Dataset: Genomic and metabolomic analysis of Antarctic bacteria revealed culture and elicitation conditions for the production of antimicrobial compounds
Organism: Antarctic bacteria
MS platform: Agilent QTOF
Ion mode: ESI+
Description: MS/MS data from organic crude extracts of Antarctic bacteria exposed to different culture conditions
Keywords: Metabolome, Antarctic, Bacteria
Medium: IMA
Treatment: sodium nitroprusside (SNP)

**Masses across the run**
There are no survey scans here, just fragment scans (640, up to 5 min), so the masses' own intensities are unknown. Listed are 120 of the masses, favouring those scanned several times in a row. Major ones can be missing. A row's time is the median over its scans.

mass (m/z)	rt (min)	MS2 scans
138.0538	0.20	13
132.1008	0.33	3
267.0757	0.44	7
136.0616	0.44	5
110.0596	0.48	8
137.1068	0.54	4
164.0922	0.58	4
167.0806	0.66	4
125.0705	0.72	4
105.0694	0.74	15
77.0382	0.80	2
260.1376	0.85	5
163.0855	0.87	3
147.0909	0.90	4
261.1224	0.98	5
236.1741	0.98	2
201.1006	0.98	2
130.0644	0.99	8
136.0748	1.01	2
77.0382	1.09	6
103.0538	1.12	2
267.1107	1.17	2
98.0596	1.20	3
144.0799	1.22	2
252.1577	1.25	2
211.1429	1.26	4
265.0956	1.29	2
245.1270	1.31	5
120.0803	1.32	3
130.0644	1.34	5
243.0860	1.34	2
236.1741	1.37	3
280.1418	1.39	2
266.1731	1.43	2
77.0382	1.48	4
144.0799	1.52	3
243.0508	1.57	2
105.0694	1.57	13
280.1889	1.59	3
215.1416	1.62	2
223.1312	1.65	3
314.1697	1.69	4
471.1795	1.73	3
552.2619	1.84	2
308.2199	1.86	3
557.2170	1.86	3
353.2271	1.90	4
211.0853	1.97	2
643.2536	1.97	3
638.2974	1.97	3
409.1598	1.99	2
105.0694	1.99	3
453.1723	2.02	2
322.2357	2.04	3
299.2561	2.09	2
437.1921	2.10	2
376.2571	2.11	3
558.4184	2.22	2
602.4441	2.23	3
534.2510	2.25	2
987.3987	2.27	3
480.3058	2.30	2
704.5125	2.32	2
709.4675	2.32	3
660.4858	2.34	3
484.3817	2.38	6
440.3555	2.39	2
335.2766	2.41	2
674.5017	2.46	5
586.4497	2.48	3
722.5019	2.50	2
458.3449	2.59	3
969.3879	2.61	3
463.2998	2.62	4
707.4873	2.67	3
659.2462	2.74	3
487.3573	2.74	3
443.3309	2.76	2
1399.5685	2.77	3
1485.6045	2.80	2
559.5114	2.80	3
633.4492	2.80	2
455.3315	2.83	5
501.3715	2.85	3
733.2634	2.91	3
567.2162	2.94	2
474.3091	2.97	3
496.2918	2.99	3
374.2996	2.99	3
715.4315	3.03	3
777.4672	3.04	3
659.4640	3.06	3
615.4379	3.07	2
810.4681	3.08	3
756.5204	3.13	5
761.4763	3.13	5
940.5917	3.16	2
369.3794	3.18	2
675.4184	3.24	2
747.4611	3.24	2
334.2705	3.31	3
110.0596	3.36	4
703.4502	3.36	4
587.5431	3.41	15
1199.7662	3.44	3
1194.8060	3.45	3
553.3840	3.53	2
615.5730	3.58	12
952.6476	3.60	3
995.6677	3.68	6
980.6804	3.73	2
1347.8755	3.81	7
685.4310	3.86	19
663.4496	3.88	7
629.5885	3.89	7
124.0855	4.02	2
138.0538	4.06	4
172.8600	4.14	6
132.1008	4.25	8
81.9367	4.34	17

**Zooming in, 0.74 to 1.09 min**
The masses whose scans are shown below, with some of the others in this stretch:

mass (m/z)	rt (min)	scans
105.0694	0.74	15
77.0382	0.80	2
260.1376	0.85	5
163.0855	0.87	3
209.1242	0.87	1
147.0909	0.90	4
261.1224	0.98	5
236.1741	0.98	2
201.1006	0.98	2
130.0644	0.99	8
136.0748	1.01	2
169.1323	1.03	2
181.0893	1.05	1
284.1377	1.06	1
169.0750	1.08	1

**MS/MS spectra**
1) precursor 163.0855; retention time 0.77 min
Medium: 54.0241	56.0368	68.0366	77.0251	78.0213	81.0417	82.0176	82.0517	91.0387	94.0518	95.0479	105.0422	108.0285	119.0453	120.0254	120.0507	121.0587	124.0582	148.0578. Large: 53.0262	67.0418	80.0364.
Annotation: Tentative composition C9H11N2O+. Confidence 0.60.
Peak formulas, by exact mass: 95.0479 C6H7O+ (loss of C3H4N2)

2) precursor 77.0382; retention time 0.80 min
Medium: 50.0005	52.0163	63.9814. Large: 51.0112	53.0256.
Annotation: Tentative composition C6H5+.

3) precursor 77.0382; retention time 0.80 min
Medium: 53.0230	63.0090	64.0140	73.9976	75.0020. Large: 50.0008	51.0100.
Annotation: Tentative composition C6H5+. This scan alone may not settle the call. Much of the strong signal is not assigned to this ion.

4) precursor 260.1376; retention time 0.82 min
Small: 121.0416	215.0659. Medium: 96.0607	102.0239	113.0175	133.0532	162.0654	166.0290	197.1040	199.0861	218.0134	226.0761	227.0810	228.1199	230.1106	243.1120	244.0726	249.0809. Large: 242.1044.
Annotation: Mass differences fit NH3 to 243.1120. Ranked ion formulas (unconfirmed): C14H18N3O2+, score 0.47. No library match.

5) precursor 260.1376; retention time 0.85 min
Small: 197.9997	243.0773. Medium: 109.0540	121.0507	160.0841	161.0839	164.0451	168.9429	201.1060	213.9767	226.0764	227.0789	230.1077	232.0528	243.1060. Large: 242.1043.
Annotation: Ranked ion formulas (unconfirmed): C14H18N3O2+, score 0.20. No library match.

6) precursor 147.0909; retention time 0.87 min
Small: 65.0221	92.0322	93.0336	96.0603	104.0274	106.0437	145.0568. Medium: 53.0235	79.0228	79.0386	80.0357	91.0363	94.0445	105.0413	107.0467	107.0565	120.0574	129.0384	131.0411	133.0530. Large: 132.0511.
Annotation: Tentative composition C9H11N2+. This scan alone may not settle the call.

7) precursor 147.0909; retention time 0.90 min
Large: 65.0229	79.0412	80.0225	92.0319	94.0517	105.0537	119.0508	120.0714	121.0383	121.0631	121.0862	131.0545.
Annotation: Tentative composition C9H11N2+. This scan alone may not settle the call.

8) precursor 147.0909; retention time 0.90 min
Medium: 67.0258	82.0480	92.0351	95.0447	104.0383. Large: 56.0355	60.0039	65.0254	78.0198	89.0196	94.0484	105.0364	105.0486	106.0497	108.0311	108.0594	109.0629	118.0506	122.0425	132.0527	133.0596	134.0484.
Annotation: Tentative composition C9H11N2+. This scan alone may not settle the call.

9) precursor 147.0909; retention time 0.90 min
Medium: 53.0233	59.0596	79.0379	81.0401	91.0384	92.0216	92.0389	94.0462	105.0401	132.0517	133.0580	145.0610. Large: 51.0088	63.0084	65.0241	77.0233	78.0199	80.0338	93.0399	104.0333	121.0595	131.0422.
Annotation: Tentative composition C9H11N2+. Much of the strong signal is not assigned to this ion.

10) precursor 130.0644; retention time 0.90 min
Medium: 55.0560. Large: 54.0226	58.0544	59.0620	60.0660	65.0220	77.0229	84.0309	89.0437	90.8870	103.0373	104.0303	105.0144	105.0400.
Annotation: Composition C9H8N+; not identified further. This scan alone may not settle the call.

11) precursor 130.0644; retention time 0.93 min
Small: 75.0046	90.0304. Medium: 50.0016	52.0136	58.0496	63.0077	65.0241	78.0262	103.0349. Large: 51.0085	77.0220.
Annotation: Composition C9H8N+; not identified further. This scan alone may not settle the call. Much of the strong signal is not assigned to this ion.

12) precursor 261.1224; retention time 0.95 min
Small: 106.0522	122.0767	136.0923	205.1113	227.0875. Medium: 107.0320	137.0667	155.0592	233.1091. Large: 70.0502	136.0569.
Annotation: Composition C14H17N2O3+; not identified further. This scan alone may not settle the call.

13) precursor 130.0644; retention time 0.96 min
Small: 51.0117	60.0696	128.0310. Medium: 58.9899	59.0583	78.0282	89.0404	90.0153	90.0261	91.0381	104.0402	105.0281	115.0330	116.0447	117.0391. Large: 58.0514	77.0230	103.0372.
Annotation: Composition C9H8N+; not identified further. This scan alone may not settle the call. Much of the strong signal is not assigned to this ion.

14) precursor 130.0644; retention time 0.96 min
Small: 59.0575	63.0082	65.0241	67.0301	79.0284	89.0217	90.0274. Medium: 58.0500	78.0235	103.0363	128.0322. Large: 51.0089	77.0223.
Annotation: Composition C9H8N+; not identified further. This scan alone may not settle the call. Much of the strong signal is not assigned to this ion.

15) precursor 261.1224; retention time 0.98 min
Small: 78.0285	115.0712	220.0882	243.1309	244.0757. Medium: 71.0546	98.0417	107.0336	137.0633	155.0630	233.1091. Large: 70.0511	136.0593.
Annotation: Composition C14H17N2O3+; not identified further. This scan alone may not settle the call.

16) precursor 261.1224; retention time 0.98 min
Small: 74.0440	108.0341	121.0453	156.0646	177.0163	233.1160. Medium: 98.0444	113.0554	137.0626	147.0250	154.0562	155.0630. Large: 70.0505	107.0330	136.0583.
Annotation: Composition C14H17N2O3+; not identified further. This scan alone may not settle the call. Much of the strong signal is not assigned to this ion.

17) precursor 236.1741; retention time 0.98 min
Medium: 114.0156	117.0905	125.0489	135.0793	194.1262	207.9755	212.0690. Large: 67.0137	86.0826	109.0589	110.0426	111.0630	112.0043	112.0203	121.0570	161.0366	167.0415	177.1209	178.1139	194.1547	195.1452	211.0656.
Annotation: Mass differences fit C3H6 to 194.1262. No formula scored well. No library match.

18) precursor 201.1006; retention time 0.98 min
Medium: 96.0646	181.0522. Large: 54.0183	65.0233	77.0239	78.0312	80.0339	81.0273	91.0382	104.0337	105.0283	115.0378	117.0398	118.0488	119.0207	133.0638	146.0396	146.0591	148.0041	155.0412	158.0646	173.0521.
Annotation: No formula scored well. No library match.

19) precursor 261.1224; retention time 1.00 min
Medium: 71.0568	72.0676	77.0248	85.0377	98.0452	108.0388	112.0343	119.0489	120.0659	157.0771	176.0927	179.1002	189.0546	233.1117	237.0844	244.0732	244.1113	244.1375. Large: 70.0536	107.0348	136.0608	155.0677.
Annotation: [M+H]+ of C14H16N2O3; a weak lead is cyclo(tyrosyl-prolyl), O=C1NC(Cc2ccc(O)cc2)C(=O)N2CCCC12 or something close to it. This scan alone may not settle the call. Confidence 0.54.
Peak formulas, by exact mass: 119.0489 C8H7O+ (loss of C6H10N2O2); 120.0659 C4H10NO3+ (loss of C10H7N); 157.0771 C10H9N2+ (loss of C4H8O3); 189.0546 C11H9O3+ (loss of C3H8N2)

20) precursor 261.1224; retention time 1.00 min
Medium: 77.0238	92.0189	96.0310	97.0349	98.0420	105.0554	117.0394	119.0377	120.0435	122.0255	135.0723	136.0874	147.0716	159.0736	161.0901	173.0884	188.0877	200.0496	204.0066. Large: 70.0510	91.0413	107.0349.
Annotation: Tentative composition C14H17N2O3+. Confidence 0.51.
Peak formulas, by exact mass: 77.0238 C2H5O3+ (loss of C12H12N2); 105.0554 C4H9O3+ (loss of C10H8N2); 120.0435 C7H6NO+ (loss of C7H11NO2); 161.0901 C6H13N2O3+ (loss of C8H4)

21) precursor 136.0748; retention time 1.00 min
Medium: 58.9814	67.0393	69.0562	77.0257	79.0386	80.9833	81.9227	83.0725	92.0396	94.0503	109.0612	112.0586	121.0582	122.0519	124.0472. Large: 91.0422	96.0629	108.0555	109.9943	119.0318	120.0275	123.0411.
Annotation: Tentative composition C8H10NO+.

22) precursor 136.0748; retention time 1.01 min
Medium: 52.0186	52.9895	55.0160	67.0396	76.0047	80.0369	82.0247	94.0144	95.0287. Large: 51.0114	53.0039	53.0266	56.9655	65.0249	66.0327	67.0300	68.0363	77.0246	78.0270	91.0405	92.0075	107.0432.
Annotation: Tentative composition C8H10NO+. Much of the strong signal is not assigned to this ion.

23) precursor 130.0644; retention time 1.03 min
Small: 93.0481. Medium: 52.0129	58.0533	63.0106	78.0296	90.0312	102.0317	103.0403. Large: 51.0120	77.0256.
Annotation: Tentative composition C9H8N+. Confidence 0.53.
Structure candidates for C9H7N [M+H]+, most likely first: Quinoline, c1ccc2ncccc2c1: 22%; something else: 78%

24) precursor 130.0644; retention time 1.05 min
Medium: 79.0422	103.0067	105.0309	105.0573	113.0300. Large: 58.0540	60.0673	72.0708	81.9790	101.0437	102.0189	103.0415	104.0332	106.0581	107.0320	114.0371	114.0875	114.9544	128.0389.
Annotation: Composition C9H8N+; not identified further. This scan alone may not settle the call.

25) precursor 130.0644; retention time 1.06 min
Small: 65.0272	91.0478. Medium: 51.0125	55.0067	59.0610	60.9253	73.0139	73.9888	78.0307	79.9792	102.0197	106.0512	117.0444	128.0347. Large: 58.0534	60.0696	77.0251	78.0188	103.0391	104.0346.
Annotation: Composition C9H8N+; not identified further. This scan alone may not settle the call.

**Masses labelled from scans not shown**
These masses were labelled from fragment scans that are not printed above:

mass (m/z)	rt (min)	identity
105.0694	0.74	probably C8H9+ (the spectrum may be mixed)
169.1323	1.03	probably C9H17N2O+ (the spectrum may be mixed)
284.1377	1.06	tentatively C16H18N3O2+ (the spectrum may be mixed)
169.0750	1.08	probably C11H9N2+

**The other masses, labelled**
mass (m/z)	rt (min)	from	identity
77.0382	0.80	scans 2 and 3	tentatively C6H5+
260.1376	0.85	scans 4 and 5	unlabelled
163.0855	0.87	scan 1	tentatively C9H11N2O+
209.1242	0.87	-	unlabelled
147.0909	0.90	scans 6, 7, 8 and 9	tentatively C9H11N2+
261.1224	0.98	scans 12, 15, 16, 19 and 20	tentatively cyclo(tyrosyl-prolyl) or an isomer, C14H16N2O3 [M+H]+
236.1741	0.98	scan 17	unlabelled
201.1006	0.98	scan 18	unlabelled
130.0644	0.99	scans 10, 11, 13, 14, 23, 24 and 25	probably C9H8N+
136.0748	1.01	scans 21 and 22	tentatively C8H10NO+
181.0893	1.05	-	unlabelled